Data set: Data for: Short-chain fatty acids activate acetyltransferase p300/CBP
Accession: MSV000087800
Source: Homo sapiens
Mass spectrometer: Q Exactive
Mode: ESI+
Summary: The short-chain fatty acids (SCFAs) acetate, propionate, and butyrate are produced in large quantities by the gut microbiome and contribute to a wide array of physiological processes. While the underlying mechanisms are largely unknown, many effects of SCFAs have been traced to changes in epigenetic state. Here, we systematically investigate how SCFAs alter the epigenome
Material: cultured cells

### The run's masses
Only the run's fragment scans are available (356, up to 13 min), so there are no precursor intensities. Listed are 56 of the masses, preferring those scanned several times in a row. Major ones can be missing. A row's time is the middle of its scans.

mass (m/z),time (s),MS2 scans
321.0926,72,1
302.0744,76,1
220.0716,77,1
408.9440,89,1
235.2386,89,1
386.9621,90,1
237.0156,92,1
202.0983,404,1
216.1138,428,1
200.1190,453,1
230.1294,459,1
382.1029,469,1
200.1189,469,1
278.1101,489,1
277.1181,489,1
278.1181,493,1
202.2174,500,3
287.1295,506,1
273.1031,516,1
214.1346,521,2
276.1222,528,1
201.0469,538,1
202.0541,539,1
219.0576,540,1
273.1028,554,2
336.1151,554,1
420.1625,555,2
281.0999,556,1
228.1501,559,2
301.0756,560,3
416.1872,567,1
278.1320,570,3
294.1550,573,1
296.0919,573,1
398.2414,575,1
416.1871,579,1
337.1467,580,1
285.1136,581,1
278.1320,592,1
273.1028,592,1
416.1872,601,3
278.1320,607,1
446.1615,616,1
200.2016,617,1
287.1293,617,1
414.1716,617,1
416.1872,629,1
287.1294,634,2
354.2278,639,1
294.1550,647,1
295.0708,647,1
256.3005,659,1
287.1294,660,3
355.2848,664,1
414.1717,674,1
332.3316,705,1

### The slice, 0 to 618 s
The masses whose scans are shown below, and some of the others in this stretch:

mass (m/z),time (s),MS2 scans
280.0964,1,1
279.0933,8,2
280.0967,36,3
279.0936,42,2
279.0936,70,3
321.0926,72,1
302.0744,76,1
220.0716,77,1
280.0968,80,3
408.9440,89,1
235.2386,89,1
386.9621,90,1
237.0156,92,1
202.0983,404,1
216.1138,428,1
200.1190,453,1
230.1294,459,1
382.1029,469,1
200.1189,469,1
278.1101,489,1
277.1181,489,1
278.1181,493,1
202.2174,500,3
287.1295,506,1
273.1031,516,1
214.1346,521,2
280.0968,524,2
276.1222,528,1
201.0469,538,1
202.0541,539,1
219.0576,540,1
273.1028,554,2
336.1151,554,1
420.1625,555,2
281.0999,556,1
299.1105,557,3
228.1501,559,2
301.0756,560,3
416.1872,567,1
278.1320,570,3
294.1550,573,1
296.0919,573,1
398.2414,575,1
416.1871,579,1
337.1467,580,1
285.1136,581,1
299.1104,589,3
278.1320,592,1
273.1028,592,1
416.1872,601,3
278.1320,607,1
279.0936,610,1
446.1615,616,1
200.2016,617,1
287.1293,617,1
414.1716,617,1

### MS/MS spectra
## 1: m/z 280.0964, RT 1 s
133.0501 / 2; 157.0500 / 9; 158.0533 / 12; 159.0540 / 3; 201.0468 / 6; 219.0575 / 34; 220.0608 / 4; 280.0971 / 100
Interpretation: Best ion formula, uncertain: C18H16OP+. What was isolated is the M+1 isotope of that ion.

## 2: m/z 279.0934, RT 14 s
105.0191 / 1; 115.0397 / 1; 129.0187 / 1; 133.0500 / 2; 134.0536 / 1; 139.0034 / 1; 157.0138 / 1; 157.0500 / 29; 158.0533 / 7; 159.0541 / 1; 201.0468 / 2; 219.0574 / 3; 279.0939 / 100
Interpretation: Best ion formula, uncertain: C18H16OP+.

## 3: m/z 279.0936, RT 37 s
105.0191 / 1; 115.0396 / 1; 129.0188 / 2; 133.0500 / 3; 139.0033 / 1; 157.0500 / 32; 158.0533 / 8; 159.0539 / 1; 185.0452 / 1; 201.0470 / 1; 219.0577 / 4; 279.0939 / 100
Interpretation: Best ion formula, uncertain: C18H16OP+.

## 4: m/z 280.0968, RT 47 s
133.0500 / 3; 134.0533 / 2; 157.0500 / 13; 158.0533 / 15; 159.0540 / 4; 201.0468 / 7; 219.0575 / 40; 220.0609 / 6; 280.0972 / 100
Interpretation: Best ion formula, uncertain: C18H16OP+. What was isolated is the M+1 isotope of that ion.

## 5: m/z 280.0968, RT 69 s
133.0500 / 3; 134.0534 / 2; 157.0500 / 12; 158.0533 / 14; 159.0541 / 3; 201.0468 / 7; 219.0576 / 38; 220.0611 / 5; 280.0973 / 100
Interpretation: Best ion formula, uncertain: C18H16OP+. What was isolated is the M+1 isotope of that ion.

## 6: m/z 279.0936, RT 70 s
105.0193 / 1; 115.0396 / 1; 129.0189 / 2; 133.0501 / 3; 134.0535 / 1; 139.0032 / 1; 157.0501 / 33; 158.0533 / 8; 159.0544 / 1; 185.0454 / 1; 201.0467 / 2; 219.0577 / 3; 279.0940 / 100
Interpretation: Best ion formula, uncertain: C18H16OP+.

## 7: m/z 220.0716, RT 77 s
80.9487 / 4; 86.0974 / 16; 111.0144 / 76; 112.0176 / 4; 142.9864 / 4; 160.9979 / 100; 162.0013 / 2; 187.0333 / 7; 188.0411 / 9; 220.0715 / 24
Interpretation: Best ion formula, uncertain: C6H16NNaO4P+. (p = 0.64).
Peak formulas, by exact mass: 86.0974: C5H12N+; 160.9979: C3H7NaO4P+ (loss of C3H9N); 220.0715: C6H16NNaO4P+ precursor
Candidates for C6H16NO4P [M+Na]+, with the chance of each: 2-[hydroxy(methoxy)phosphoryl]oxyethyl-trimethylazanium, COP(=O)([O-])OCC[N+](C)(C)C (37%); something else (63%)

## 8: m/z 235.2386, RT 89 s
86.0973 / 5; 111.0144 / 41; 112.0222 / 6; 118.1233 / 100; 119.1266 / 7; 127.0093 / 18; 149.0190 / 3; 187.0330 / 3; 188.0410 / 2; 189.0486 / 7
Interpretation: Best ion formula, uncertain: C12H31N2O2+. (p = 0.51).
Peak formulas, by exact mass: 86.0973: C5H12N+; 118.1233: C6H16NO+

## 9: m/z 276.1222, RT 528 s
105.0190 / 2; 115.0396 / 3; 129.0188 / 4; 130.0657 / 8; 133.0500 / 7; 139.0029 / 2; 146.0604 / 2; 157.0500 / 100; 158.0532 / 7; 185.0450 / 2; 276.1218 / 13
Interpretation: Best ion formula, uncertain: C13H19NNaO4+. (p = 0.63).
Peak formulas, by exact mass: 130.0657: C9H8N+; 276.1218: C13H19NNaO4+ precursor

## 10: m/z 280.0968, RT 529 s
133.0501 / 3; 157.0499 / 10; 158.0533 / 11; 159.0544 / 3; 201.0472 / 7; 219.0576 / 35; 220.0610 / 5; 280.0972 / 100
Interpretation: Best ion formula, uncertain: C18H16OP+. What was isolated is the M+1 isotope of that ion.

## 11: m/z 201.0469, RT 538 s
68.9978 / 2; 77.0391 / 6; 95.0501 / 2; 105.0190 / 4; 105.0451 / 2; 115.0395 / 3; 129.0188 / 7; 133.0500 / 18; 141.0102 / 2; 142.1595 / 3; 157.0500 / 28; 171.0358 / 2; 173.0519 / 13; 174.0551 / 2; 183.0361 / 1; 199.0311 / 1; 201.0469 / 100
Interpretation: Best ion formula, uncertain: C12H10OP+. A better scan would help confirm this.

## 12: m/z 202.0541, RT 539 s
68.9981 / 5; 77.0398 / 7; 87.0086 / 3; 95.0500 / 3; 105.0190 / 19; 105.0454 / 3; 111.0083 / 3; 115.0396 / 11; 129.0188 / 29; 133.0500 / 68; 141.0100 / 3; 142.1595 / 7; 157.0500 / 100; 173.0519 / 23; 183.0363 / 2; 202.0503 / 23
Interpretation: By mass alone: 115.0396 C5H7O3+.

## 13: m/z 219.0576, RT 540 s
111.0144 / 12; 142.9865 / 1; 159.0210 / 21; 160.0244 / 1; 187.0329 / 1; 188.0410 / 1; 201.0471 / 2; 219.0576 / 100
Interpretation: Best ion formula, uncertain: C12H12O2P+.

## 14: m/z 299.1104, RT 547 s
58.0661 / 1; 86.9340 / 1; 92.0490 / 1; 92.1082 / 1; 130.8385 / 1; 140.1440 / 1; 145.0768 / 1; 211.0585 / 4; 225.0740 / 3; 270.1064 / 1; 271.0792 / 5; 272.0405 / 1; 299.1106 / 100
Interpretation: [M+Na]+ of C12H20O7, probably Triethyl citrate, CCOC(=O)CC(O)(CC(=O)OCC)C(=O)OCC. (p = 0.88). Class: Carboxylic acids and derivatives. A better scan would help confirm this.
Peak formulas, by exact mass: 211.0585: C8H12NaO5+ (loss of C4H8O2); 225.0740: C9H14NaO5+ (loss of C3H6O2); 271.0792: C10H16NaO7+ (loss of C2H4); 299.1106: C12H20NaO7+ precursor
Candidates for C12H20O7 [M+Na]+, with the chance of each: Triethyl citrate, CCOC(=O)CC(O)(CC(=O)OCC)C(=O)OCC (88%); something else (12%)

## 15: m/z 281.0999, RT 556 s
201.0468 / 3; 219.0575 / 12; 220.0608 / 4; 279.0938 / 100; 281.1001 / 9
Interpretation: Best ion formula, uncertain: C12H18NaO6+. This ion alone may not settle the call. Some main peaks are unassigned, so the spectrum may be mixed.

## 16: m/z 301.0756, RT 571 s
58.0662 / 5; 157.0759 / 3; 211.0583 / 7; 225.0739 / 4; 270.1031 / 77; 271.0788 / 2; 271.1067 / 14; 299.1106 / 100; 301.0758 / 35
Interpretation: Best ion formula, uncertain: C18H15NaOP+. This ion alone may not settle the call.

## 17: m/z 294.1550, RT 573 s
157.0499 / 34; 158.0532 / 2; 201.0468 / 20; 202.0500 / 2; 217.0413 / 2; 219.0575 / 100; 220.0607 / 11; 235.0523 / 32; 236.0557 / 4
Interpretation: The ion is C12H24NO7+. Some main peaks are unassigned, so the spectrum may be mixed.

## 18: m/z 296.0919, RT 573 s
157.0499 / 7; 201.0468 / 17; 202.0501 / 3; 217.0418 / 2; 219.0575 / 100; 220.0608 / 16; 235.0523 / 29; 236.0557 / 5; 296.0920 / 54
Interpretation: Tentatively O=P(Oc1ccccc1)(c1ccccc1)c1ccccc1 (C18H15O2P, [M+H]+). What was isolated is the M+1 isotope of that ion. (p = 0.61)

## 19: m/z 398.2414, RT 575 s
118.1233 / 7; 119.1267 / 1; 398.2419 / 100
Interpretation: Tentatively CC(C)(C)C(=O)Nc1cc(NC(=O)C(C)(C)C)cc(NC(=O)C(C)(C)C)c1 (C21H33N3O3, [M+Na]+). This ion alone may not settle the call. (p = 0.56).
Peak formulas, by exact mass: 118.1233: C6H16NO+; 398.2419: C21H33N3NaO3+ precursor

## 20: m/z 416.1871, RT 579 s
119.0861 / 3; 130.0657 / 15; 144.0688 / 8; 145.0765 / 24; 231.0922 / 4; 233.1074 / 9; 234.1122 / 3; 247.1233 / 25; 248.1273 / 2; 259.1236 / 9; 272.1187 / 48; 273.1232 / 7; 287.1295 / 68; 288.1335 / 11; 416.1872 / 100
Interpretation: By mass alone: 145.0765 C9H9N2+, 130.0657 C9H8N+. Commonly read as 130.0657 (indole methylene), though other structures fit.

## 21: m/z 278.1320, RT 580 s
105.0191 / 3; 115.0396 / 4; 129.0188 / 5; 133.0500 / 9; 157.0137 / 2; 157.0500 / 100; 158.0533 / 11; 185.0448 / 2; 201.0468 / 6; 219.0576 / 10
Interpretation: [M+H]+ of C12H20O7, probably Triethyl citrate, CCOC(=O)CC(O)(CC(=O)OCC)C(=O)OCC. What was isolated is the M+1 isotope of that ion. (p = 0.79)

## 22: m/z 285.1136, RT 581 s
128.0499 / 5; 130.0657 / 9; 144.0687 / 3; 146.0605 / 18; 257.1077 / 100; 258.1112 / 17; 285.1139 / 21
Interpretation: Best ion formula, uncertain: C18H13N4+.

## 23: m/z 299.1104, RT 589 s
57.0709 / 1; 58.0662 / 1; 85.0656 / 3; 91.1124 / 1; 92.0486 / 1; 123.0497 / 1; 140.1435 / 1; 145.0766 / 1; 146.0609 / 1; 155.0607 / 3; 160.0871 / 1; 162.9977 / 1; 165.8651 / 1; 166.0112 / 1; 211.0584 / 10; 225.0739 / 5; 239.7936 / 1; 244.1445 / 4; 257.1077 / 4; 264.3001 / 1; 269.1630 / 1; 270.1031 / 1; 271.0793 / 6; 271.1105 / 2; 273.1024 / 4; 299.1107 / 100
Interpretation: [M+Na]+ of C12H20O7, probably Triethyl citrate, CCOC(=O)CC(O)(CC(=O)OCC)C(=O)OCC. (p = 0.75).
Peak formulas, by exact mass: 57.0709: C4H9+; 85.0656: C5H9O+; 211.0584: C8H12NaO5+ (loss of C4H8O2); 225.0739: C9H14NaO5+ (loss of C3H6O2); 271.0793: C10H16NaO7+ (loss of C2H4); 299.1107: C12H20NaO7+ precursor
Candidates for C12H20O7 [M+Na]+, with the chance of each: Triethyl citrate, CCOC(=O)CC(O)(CC(=O)OCC)C(=O)OCC (75%); something else (25%)

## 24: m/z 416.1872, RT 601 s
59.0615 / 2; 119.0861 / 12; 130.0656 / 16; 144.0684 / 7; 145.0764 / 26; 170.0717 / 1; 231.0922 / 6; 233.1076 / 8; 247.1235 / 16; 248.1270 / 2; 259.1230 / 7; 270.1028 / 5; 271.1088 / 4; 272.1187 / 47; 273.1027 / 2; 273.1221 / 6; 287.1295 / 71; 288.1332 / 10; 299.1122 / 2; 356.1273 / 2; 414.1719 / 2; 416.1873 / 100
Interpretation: By mass alone: 145.0764 C9H9N2+, 130.0656 C9H8N+, 119.0861 C9H11+. Commonly read as 130.0656 (indole methylene), though other structures fit.

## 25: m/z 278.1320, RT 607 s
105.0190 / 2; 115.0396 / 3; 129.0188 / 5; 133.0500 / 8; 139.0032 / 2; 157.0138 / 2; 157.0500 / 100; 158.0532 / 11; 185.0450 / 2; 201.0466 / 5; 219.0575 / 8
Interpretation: [M+H]+ of C12H20O7, probably Triethyl citrate, CCOC(=O)CC(O)(CC(=O)OCC)C(=O)OCC. (p = 0.83) Class: Carboxylic acids and derivatives. What was isolated is the M+1 isotope of that ion.

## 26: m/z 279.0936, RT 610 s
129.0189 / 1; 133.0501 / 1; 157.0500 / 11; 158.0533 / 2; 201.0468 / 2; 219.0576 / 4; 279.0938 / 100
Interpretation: Best ion formula, uncertain: C18H16OP+.

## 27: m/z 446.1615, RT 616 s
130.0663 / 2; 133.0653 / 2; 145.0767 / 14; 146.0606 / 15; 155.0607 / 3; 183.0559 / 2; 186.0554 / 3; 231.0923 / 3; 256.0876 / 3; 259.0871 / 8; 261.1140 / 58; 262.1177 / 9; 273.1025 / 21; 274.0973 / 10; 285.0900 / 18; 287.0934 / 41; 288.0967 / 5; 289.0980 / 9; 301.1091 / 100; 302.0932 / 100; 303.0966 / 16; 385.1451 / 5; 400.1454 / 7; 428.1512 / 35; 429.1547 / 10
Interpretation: Losses from the precursor: H2O to 428.1512. By mass alone: 145.0767 C9H9N2+. Ranked ion formulas (unconfirmed): C19H24N7O4S+, score 0.29.

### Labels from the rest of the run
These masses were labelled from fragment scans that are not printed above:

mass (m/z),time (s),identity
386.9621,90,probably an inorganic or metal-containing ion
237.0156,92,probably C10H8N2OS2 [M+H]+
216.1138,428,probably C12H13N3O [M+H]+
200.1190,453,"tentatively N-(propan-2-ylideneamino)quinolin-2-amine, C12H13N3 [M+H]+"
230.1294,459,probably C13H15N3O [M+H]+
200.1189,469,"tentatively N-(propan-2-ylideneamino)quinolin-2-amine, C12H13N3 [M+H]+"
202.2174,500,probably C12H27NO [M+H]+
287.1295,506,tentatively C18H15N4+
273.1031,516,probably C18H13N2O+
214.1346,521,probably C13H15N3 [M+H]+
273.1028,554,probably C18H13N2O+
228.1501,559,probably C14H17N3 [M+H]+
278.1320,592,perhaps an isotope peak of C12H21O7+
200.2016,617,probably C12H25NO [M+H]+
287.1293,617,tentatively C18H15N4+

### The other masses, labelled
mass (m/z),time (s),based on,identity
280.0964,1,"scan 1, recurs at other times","perhaps an isotope peak of C18H16OP+ (perhaps background, or a peak's tail)"
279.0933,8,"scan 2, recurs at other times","tentatively C18H16OP+ (perhaps background, or a peak's tail)"
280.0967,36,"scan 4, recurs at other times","perhaps an isotope peak of C18H16OP+ (perhaps background, or a peak's tail)"
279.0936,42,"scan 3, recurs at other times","tentatively C18H16OP+ (perhaps background, or a peak's tail)"
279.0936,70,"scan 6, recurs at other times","tentatively C18H16OP+ (perhaps background, or a peak's tail)"
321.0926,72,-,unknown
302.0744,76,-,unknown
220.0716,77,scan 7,tentatively C6H16NNaO4P+
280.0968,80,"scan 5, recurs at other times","perhaps an isotope peak of C18H16OP+ (perhaps background, or a peak's tail)"
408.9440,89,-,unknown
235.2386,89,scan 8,tentatively C12H31N2O2+
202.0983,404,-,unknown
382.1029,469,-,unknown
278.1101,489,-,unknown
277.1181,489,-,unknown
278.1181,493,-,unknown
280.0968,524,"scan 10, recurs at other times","perhaps an isotope peak of C18H16OP+ (perhaps background, or a peak's tail)"
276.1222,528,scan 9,tentatively C13H19NNaO4+
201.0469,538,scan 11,tentatively C12H10OP+
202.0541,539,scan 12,unknown
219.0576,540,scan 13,tentatively C12H12O2P+
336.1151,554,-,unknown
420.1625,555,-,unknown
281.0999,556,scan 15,tentatively C12H18NaO6+ (the spectrum may be mixed)
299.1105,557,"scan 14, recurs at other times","likely Triethyl citrate, C12H20O7 [M+Na]+, usually a lab contaminant (perhaps background, or a peak's tail)"
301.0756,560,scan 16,tentatively C18H15NaOP+
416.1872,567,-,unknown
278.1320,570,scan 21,perhaps an isotope peak of C12H21O7+
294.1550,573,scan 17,probably C12H24NO7+ (the spectrum may be mixed)
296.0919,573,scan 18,perhaps an isotope peak of C18H16O2P+
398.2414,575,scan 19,"tentatively CC(C)(C)C(=O)Nc1cc(NC(=O)C(C)(C)C)cc(NC(=O)C(C)(C)C)c1, C21H33N3O3 [M+Na]+, usually a lab contaminant"
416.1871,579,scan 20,unknown
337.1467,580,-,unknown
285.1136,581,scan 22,tentatively C18H13N4+
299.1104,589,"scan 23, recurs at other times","likely Triethyl citrate, C12H20O7 [M+Na]+, usually a lab contaminant (perhaps background, or a peak's tail)"
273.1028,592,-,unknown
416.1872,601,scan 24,unknown
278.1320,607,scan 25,perhaps an isotope peak of C12H21O7+
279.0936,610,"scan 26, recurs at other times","tentatively C18H16OP+ (perhaps background, or a peak's tail)"
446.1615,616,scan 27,unknown
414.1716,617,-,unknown